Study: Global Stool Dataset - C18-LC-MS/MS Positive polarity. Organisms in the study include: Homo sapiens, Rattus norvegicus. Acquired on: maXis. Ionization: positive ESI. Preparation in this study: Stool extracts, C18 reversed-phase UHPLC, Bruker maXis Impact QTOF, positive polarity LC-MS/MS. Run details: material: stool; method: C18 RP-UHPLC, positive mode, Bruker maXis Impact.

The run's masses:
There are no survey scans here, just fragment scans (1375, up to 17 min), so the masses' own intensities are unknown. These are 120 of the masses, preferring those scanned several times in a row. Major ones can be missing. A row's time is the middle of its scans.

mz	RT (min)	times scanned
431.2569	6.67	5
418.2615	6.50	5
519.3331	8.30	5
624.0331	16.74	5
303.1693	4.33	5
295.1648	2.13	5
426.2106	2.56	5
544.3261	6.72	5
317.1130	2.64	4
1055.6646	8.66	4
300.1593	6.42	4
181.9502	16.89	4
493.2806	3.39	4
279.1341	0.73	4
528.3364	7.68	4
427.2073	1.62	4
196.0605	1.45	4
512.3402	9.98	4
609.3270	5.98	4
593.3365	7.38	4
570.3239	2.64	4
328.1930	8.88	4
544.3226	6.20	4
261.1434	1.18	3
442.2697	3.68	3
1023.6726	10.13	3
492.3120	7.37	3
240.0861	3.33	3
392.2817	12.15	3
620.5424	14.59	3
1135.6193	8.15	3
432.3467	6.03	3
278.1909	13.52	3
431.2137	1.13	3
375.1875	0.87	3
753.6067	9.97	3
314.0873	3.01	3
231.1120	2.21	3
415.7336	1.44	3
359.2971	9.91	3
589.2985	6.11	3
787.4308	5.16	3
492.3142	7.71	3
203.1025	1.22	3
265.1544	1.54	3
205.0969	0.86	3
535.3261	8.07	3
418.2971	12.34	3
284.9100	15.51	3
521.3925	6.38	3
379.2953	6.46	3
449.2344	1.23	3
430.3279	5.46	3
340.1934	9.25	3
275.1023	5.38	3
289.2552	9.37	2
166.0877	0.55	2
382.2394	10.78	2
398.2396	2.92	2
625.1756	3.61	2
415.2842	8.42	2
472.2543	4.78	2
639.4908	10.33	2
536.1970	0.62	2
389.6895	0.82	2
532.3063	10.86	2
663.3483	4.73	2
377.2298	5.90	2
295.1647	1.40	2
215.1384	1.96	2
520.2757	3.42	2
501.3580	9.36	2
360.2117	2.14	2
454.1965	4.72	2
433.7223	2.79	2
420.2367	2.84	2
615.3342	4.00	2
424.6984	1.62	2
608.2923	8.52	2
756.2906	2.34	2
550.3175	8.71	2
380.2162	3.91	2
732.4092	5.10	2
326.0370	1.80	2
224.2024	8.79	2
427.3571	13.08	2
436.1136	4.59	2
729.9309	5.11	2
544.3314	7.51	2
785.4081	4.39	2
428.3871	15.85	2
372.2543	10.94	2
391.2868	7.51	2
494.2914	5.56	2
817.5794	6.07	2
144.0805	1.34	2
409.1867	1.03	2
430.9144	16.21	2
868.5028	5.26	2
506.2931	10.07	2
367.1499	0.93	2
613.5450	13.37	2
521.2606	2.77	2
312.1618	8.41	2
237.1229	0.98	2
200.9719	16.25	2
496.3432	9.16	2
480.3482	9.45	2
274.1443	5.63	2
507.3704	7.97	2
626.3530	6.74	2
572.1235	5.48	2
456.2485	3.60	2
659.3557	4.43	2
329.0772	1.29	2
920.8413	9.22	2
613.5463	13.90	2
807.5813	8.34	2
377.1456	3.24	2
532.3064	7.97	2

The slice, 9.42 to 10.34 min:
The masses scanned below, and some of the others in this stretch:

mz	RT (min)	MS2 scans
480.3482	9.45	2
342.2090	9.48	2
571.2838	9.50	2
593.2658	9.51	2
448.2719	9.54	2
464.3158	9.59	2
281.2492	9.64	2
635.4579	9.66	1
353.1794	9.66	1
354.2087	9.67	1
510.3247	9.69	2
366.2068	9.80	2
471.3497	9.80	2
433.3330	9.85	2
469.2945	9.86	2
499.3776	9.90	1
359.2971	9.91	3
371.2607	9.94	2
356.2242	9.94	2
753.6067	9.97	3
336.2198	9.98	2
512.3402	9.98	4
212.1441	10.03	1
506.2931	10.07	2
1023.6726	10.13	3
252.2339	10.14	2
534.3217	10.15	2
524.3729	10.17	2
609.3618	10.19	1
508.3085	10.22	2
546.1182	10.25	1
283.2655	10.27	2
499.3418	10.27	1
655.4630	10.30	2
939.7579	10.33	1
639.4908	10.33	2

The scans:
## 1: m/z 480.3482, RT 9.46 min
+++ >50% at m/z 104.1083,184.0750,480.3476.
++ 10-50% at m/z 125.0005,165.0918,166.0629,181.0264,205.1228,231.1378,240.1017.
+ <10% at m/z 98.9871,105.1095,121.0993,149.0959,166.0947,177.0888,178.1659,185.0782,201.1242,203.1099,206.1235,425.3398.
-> C24H51NO6P+; most likely C24H50NO6P as [M+H]+. No structure assigned. Confidence 0.93. Likely class: Glycerophospholipids.
Fragment ions: 480.3476: C24H51NO6P+ precursor | 425.3398: C22H50O5P+ (loss of C2HNO) | 231.1378: C15H19O2+ | 205.1228: C13H17O2+ | 181.0264: C5H10O5P+ | 166.0629: C5H13NO3P+ | 165.0918: C10H13O2+ | 149.0959: C10H13O+ | 125.0005: C2H6O4P+ | 104.1083: C5H14NO+

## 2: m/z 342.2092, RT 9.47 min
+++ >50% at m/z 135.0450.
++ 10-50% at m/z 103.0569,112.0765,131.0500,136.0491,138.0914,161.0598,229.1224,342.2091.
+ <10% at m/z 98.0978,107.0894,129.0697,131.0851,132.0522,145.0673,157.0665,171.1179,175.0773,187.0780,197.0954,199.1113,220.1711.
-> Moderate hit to Pipernonaline, O=C(C=CCCCCC=Cc1ccc2c(c1)OCO2)N1CCCCC1; C21H27NO3 as [M+H]+. The formula is firmer than the structure. Class: Organoheterocyclic compounds / Benzodioxoles.
Fragment ions: 342.2091: C21H28NO3+ precursor | 229.1224: C15H17O2+ (loss of C6H11NO) | 220.1711: C14H22NO+ (loss of C7H6O2) | 199.1113: C14H15O+ (loss of C7H13NO2) | 187.0780: C12H11O2+ (loss of C9H17NO) | 175.0773: C11H11O2+ (loss of C10H17NO) | 171.1179: C13H15+ (loss of C8H13NO3) | 161.0598: C10H9O2+ (loss of C11H19NO) | 157.0665: C11H9O+ (loss of C10H19NO2) | 138.0914: C8H12NO+ | 135.0450: C8H7O2+ | 131.0500: C9H7O+ | 129.0697: C10H9+ | 112.0765: C6H10NO+ | 98.0978: C6H12N+

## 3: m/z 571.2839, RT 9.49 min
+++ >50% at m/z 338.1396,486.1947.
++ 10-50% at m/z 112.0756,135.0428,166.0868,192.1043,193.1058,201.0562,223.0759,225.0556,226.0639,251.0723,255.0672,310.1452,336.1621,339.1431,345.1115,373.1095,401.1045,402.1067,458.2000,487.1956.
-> [M+H]+ of C34H38N2O6; a weak lead is O=C(C1C=CC(c2ccc3c(c2)OCO3)C(C=Cc2ccc3c(c2)OCO3)C1C(=O)N1CCCCC1)N1CCCCC1 or something close to it. Confidence 0.51. Likely class: Benzodioxoles.
Structure candidates for C34H38N2O6 [M+H]+, most likely first: O=C(C1C=CC(c2ccc3c(c2)OCO3)C(C=Cc2ccc3c(c2)OCO3)C1C(=O)N1CCCCC1)N1CCCCC1: 0.29 | O=C(C1C=CC(c2ccc3c(c2)OCO3)C(C(=O)N2CCCCC2)C1C=Cc1ccc2c(c1)OCO2)N1CCCCC1: 0.13 | Pipercyclobutanamide A(rel), O=C(C=CC1C(C=Cc2ccc3c(c2)OCO3)C(C(=O)N2CCCCC2)C1c1ccc2c(c1)OCO2)N1CCCCC1: 0.05 | O=C(C=CC1C(c2ccc3c(c2)OCO3)C=CC(C(=O)N2CCCCC2)C1c1ccc2c(c1)OCO2)N1CCCCC1: 0.05 | O=C(C1C(C=Cc2ccc3c(c2)OCO3)C(C=Cc2ccc3c(c2)OCO3)C1C(=O)N1CCCCC1)N1CCCCC1: 0.03 | not listed: 0.45
Fragment ions: 486.1947: C29H28NO6+ (loss of C5H11N) | 458.2000: C28H28NO5+ (loss of C6H11NO) | 401.1045: C24H17O6+ (loss of C10H22N2) | 373.1095: C23H17O5+ (loss of C11H22N2O) | 338.1396: C20H20NO4+ | 336.1621: C21H22NO3+ | 310.1452: C19H20NO3+ | 255.0672: C15H11O4+ | 251.0723: C16H11O3+ | 225.0556: C14H9O3+ | 223.0759: C15H11O2+ | 201.0562: C12H9O3+ | 192.1043: C11H14NO2+ | 166.0868: C9H12NO2+ | 135.0428: C8H7O2+ | 112.0756: C6H10NO+

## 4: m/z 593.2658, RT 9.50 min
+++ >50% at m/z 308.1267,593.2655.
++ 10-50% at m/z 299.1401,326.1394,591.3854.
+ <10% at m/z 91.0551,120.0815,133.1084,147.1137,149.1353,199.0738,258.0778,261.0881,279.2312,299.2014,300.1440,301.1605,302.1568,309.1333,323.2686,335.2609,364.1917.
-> Elutes with scan 3, and the two masses fit one molecule, C34H38N2O6, as [M+H]+ there and [M+Na]+ here. So this ion is probably C34H38N2NaO6+.
Fragment ions: 593.2655: C34H38N2NaO6+ precursor | 258.0778: C14H12NO4+ | 91.0551: C7H7+

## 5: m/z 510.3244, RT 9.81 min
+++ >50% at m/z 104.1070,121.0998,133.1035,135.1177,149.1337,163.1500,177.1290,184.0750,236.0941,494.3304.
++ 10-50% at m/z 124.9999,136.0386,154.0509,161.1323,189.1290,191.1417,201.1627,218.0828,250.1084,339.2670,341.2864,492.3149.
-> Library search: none. Ranked ion formulas (unconfirmed): C31H44NO5+ 0.67; C24H49NO8P+ 0.31. If C31H44NO5+: assigned product ions: 492.3149 C31H42NO4+, 341.2864 C24H37O+, 339.2670 C24H35O+, 250.1084 C13H16NO4+, 236.0941 C12H14NO4+, 218.0828 C12H12NO3+, 201.1627 C15H21+, 191.1417 C13H19O+, 189.1290 C13H17O+, 184.0750 C12H10NO+, 177.1290 C12H17O+, 163.1500 C12H19+, 161.1323 C12H17+, 154.0509 C7H8NO3+, 149.1337 C11H17+, 136.0386 C7H6NO2+, 135.1177 C10H15+, 121.0998 C9H13+, 104.1070 C5H14NO+. Neutral losses: H2O to 492.3149.

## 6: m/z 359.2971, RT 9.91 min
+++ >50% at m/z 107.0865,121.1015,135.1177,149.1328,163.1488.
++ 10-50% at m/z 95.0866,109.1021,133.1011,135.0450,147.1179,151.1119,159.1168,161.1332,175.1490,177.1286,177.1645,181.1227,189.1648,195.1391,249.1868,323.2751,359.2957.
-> Ion formula C24H39O2+; adduct and structure open. Confidence 1.00. Likely class: Steroids and steroid derivatives.
Fragment ions: 359.2957: C24H39O2+ precursor | 323.2751: C24H35+ (loss of 2 H2O) | 249.1868: C16H25O2+ (loss of C8H14) | 195.1391: C12H19O2+ (loss of C12H20) | 189.1648: C14H21+ (loss of C10H18O2) | 181.1227: C11H17O2+ (loss of C13H22) | 177.1645: C13H21+ (loss of C11H18O2) | 177.1286: C12H17O+ (loss of C12H22O) | 175.1490: C13H19+ (loss of C11H20O2) | 163.1488: C12H19+ (loss of C12H20O2) | 161.1332: C12H17+ (loss of C12H22O2) | 159.1168: C12H15+ | 151.1119: C10H15O+ | 149.1328: C11H17+ | 147.1179: C11H15+ | 135.1177: C10H15+ | 135.0450: C8H7O2+ | 133.1011: C10H13+ | 121.1015: C9H13+ | 109.1021: C8H13+ | 107.0865: C8H11+ | 95.0866: C7H11+

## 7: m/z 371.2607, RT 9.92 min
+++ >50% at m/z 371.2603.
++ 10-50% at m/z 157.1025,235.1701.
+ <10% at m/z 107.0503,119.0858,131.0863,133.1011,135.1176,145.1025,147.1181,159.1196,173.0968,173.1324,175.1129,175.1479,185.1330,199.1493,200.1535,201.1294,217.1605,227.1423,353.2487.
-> [M+H]+ of C24H34O3; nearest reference CC(CCC(=O)O)C1CCC2C3=CC=C4CC(=O)CCC4(C)C3CCC21C, or a close isomer.
Fragment ions: 371.2603: C24H35O3+ precursor | 353.2487: C24H33O2+ (loss of H2O) | 235.1701: C15H23O2+ (loss of C9H12O) | 217.1605: C15H21O+ (loss of C9H14O2) | 199.1493: C15H19+ (loss of C9H16O3) | 175.1479: C13H19+ (loss of C11H16O3) | 175.1129: C12H15O+ (loss of C12H20O2) | 173.1324: C13H17+ (loss of C11H18O3) | 173.0968: C12H13O+ (loss of C12H22O2) | 157.1025: C12H13+ | 147.1181: C11H15+ | 145.1025: C11H13+ | 135.1176: C10H15+ | 133.1011: C10H13+ | 131.0863: C10H11+ | 119.0858: C9H11+

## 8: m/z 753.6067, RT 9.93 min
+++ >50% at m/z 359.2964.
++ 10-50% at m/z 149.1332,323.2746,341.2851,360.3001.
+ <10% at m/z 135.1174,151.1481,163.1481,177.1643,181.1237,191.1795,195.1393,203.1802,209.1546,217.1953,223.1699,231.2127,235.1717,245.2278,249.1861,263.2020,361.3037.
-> Ion formula C48H81O6+; adduct and structure open. Confidence 1.00. Likely class: Steroids and steroid derivatives.
Fragment ions: 359.2964: C24H39O2+ | 341.2851: C24H37O+ | 323.2746: C24H35+ | 263.2020: C17H27O2+ | 249.1861: C16H25O2+ | 245.2278: C18H29+ | 235.1717: C15H23O2+ | 231.2127: C17H27+ | 223.1699: C14H23O2+ | 217.1953: C16H25+ | 209.1546: C13H21O2+ | 203.1802: C15H23+ | 195.1393: C12H19O2+ | 191.1795: C14H23+ | 181.1237: C11H17O2+ | 177.1643: C13H21+ | 163.1481: C12H19+ | 151.1481: C11H19+ | 149.1332: C11H17+ | 135.1174: C10H15+

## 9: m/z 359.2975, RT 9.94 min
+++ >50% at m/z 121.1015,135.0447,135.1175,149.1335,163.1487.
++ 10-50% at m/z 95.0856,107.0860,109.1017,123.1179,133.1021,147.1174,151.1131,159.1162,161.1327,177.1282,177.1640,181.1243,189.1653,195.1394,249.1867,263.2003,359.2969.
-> Ion formula C24H39O2+; adduct and structure open. Confidence 1.00. Likely class: Steroids and steroid derivatives.
Fragment ions: 359.2969: C24H39O2+ precursor | 263.2003: C17H27O2+ (loss of C7H12) | 249.1867: C16H25O2+ (loss of C8H14) | 195.1394: C12H19O2+ (loss of C12H20) | 189.1653: C14H21+ (loss of C10H18O2) | 181.1243: C11H17O2+ (loss of C13H22) | 177.1640: C13H21+ (loss of C11H18O2) | 177.1282: C12H17O+ (loss of C12H22O) | 163.1487: C12H19+ (loss of C12H20O2) | 161.1327: C12H17+ (loss of C12H22O2) | 159.1162: C12H15+ | 151.1131: C10H15O+ | 149.1335: C11H17+ | 147.1174: C11H15+ | 135.1175: C10H15+ | 135.0447: C8H7O2+ | 133.1021: C10H13+ | 123.1179: C9H15+ | 121.1015: C9H13+ | 109.1017: C8H13+ | 107.0860: C8H11+ | 95.0856: C7H11+

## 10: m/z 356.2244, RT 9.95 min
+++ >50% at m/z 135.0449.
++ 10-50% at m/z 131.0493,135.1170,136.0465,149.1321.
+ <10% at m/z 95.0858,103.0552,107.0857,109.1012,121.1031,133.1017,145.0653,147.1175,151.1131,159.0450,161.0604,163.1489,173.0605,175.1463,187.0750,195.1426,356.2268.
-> Ion formula C22H30NO3+; adduct and structure open. Confidence 1.00. Likely class: Benzodioxoles.
Fragment ions: 356.2268: C22H30NO3+ precursor | 187.0750: C12H11O2+ (loss of C10H19NO) | 173.0605: C11H9O2+ (loss of C11H21NO) | 163.1489: C12H19+ (loss of C10H11NO3) | 161.0604: C10H9O2+ (loss of C12H21NO) | 159.0450: C10H7O2+ (loss of C12H23NO) | 151.1131: C10H15O+ | 149.1321: C11H17+ | 147.1175: C11H15+ | 145.0653: C10H9O+ | 135.1170: C10H15+ | 135.0449: C8H7O2+ | 133.1017: C10H13+ | 131.0493: C9H7O+ | 121.1031: C9H13+ | 109.1012: C8H13+ | 107.0857: C8H11+ | 103.0552: C8H7+ | 95.0858: C7H11+

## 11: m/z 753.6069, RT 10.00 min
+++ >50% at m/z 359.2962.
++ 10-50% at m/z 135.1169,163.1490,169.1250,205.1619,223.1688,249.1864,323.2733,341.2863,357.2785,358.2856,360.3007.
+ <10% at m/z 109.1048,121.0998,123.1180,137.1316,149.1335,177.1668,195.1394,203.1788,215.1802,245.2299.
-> Ion formula C48H81O6+; adduct and structure open. Confidence 1.00. Likely class: Steroids and steroid derivatives.
Fragment ions: 359.2962: C24H39O2+ | 357.2785: C24H37O2+ | 341.2863: C24H37O+ | 323.2733: C24H35+ | 249.1864: C16H25O2+ | 245.2299: C18H29+ | 223.1688: C14H23O2+ | 215.1802: C16H23+ | 203.1788: C15H23+ | 195.1394: C12H19O2+ | 163.1490: C12H19+ | 149.1335: C11H17+ | 137.1316: C10H17+ | 135.1169: C10H15+ | 123.1180: C9H15+ | 121.0998: C9H13+

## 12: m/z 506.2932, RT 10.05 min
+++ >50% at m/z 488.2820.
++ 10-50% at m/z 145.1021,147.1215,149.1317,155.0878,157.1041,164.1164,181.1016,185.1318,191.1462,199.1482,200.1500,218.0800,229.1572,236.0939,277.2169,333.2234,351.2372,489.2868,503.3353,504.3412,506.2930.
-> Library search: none. Ranked ion formulas (unconfirmed): C26H45NNaO5S+ 0.11. Neutral losses: H2O to 488.2820. Small ions: 145.1021 C11H13+.

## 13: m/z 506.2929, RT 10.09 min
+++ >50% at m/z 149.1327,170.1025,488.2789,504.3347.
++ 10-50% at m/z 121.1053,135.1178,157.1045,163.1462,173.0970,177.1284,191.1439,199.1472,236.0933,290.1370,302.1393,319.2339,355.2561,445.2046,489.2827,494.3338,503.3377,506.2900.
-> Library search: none. Formula: undetermined. Neutral losses: H2O to 488.2789. Small ions: 135.1178 C10H15+.

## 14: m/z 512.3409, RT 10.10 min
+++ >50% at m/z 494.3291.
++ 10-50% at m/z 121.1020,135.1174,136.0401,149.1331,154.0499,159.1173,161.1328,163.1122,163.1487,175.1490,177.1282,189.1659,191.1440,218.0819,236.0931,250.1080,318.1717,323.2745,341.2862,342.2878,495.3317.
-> Ion formula C31H46NO5+; adduct and structure open. Confidence 0.98. Likely class: Steroids and steroid derivatives.
Fragment ions: 494.3291: C31H44NO4+ (loss of H2O) | 341.2862: C24H37O+ (loss of C7H9NO4) | 323.2745: C24H35+ (loss of C7H11NO5) | 318.1717: C18H24NO4+ (loss of C13H22O) | 250.1080: C13H16NO4+ | 236.0931: C12H14NO4+ | 218.0819: C12H12NO3+ | 191.1440: C13H19O+ | 189.1659: C14H21+ | 177.1282: C12H17O+ | 175.1490: C13H19+ | 163.1487: C12H19+ | 163.1122: C11H15O+ | 161.1328: C12H17+ | 159.1173: C12H15+ | 154.0499: C7H8NO3+ | 149.1331: C11H17+ | 136.0401: C7H6NO2+ | 135.1174: C10H15+ | 121.1020: C9H13+

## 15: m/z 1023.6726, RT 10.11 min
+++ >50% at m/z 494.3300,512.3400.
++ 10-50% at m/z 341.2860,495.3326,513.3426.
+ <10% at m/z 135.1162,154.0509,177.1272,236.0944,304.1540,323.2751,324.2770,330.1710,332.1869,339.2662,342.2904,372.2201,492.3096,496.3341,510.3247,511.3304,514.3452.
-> Best ion formula, uncertain: C62H91N2O10+. Confidence 0.90. Likely class: Steroids and steroid derivatives.
Fragment ions: 341.2860: C24H37O+ | 323.2751: C24H35+

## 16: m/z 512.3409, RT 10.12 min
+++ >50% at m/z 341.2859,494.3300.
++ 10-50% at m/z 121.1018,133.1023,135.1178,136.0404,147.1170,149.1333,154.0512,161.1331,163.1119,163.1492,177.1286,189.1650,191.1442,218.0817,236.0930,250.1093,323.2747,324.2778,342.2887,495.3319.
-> Ion formula C31H46NO5+; adduct and structure open. Confidence 0.98. Likely class: Steroids and steroid derivatives.
Fragment ions: 494.3300: C31H44NO4+ (loss of H2O) | 341.2859: C24H37O+ (loss of C7H9NO4) | 323.2747: C24H35+ (loss of C7H11NO5) | 250.1093: C13H16NO4+ | 236.0930: C12H14NO4+ | 218.0817: C12H12NO3+ | 191.1442: C13H19O+ | 189.1650: C14H21+ | 177.1286: C12H17O+ | 163.1492: C12H19+ | 163.1119: C11H15O+ | 161.1331: C12H17+ | 154.0512: C7H8NO3+ | 149.1333: C11H17+ | 147.1170: C11H15+ | 136.0404: C7H6NO2+ | 135.1178: C10H15+ | 133.1023: C10H13+ | 121.1018: C9H13+

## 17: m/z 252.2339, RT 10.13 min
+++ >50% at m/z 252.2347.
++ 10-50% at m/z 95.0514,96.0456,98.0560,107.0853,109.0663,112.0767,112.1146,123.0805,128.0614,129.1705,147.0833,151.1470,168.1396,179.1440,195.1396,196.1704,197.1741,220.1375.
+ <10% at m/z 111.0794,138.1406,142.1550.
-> Tentatively the lipid FA 12:2 amide of isobutylamine (C16H29NO, [M+H]+).

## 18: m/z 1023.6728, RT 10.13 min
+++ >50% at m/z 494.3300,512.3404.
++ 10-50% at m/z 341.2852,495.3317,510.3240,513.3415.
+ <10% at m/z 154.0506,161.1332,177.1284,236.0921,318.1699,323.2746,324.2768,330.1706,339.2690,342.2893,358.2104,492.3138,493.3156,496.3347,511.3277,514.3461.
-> Best ion formula, uncertain: C62H91N2O10+. Confidence 0.90. Likely class: Steroids and steroid derivatives.
Fragment ions: 341.2852: C24H37O+ | 323.2746: C24H35+

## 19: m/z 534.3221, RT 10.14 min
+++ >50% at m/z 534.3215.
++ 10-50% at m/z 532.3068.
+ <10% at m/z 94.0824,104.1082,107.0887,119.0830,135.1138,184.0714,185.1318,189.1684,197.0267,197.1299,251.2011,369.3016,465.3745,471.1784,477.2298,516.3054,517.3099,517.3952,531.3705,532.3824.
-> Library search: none. Formula: undetermined. Small ions: 104.1082 C5H14NO+.

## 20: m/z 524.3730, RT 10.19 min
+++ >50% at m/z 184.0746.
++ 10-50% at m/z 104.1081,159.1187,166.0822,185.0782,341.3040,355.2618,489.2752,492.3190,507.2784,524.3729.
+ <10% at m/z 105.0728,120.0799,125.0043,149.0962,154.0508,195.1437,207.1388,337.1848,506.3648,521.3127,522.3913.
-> LPC 18:0, C26H54NO7P, [M+H]+; lysophosphatidylcholine by its class-specific fragments.
Fragment ions: 524.3729: C26H55NO7P+ precursor | 506.3648: C26H53NO6P+ (loss of H2O) | 355.2618: C17H40O5P+ (loss of C9H15NO2) | 341.3040: C21H41O3+ (loss of C5H14NO4P) | 207.1388: C13H19O2+ | 159.1187: C12H15+ | 154.0508: C7H8NO3+ | 149.0962: C10H13O+ | 104.1081: C5H14NO+

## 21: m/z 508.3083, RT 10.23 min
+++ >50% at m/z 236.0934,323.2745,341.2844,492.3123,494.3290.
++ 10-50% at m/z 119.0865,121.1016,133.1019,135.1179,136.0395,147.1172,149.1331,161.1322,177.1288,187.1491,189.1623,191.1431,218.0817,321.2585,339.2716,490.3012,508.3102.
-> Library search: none. Formula: undetermined. Small ions: 135.1179 C10H15+, 119.0865 C9H11+.

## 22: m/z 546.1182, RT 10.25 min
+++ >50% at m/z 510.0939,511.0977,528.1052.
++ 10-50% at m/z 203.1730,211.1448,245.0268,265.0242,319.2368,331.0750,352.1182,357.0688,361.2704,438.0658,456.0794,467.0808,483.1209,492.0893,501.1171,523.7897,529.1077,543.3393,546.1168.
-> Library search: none. Ranked ion formulas (unconfirmed): C27H20N3O10+ 0.20. Neutral losses: H2O to 528.1052, 2 H2O to 510.0939, 3 H2O to 492.0893.

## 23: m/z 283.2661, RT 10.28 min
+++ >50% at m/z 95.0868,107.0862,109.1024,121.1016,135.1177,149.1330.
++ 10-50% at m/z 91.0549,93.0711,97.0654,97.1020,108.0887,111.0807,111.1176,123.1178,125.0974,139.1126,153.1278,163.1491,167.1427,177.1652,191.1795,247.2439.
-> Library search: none. Ranked ion formulas (unconfirmed): C18H35O2+ 0.83. Top candidate: [M+H]+ of C18H34O2. If C18H35O2+: assigned ions: 247.2439 C18H31+, 167.1427 C11H19O+, 153.1278 C10H17O+, 149.1330 C11H17+, 139.1126 C9H15O+, 135.1177 C10H15+, 125.0974 C8H13O+, 123.1178 C9H15+, 121.1016 C9H13+, 111.1176 C8H15+, 111.0807 C7H11O+, 109.1024 C8H13+, 107.0862 C8H11+, 97.1020 C7H13+, 97.0654 C6H9O+, 95.0868 C7H11+, 93.0711 C7H9+, 91.0549 C7H7+. Neutral losses: 2 H2O to 247.2439.

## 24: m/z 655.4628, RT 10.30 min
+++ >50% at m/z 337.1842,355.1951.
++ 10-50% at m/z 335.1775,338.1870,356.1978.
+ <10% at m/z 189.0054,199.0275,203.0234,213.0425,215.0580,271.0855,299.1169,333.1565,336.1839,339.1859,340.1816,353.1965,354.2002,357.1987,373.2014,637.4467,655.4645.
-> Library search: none. Ranked ion formulas (unconfirmed): C37H67O7S+ 0.09.

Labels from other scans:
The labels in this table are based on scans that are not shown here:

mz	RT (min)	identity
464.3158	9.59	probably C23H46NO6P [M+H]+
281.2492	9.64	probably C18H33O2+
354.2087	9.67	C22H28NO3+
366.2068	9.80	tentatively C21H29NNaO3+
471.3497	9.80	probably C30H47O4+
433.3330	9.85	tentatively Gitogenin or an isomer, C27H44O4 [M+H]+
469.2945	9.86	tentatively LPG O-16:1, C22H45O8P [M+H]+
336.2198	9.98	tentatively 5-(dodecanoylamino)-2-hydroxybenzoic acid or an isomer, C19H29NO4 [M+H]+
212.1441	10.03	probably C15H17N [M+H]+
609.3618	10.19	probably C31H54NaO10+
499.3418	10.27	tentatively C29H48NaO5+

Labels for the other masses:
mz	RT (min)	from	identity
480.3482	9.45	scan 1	probably C24H50NO6P [M+H]+
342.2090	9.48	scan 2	tentatively Pipernonaline or an isomer, C21H27NO3 [M+H]+
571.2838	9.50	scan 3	tentatively O=C(C1C=CC(c2ccc3c(c2)OCO3)C(C=Cc2ccc3c(c2)OCO3)C1C(=O)N1CCCCC1)N1CCCCC1 or an isomer, C34H38N2O6 [M+H]+
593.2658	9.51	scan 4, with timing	probably [M+Na]+ of the molecule that gives 571.2838 (C34H38N2O6)
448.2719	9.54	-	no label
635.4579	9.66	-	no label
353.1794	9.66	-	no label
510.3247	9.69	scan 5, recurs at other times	no label (perhaps background, or a peak's tail)
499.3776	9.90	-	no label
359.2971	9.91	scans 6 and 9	C24H39O2+
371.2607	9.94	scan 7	tentatively CC(CCC(=O)O)C1CCC2C3=CC=C4CC(=O)CCC4(C)C3CCC21C or an isomer, C24H34O3 [M+H]+
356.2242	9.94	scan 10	C22H30NO3+
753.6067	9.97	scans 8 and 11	C48H81O6+
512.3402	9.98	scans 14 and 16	C31H46NO5+
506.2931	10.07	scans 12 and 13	no label
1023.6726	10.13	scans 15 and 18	tentatively C62H91N2O10+
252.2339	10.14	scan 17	tentatively FA 12:2 amide of isobutylamine, C16H29NO [M+H]+
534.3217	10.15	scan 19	no label
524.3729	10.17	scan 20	LPC 18:0, C26H54NO7P [M+H]+
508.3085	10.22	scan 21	no label
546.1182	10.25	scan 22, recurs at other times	no label (perhaps background, or a peak's tail)
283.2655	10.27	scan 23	no label
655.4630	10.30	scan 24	no label
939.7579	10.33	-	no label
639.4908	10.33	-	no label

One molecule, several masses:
- At 9.50 min, 2 masses probably come from one molecule, tentatively O=C(C1C=CC(c2ccc3c(c2)OCO3)C(C=Cc2ccc3c(c2)OCO3)C1C(=O)N1CCCCC1)N1CCCCC1 or an isomer (C34H38N2O6): 571.2838 [M+H]+ and 593.2658 [M+Na]+.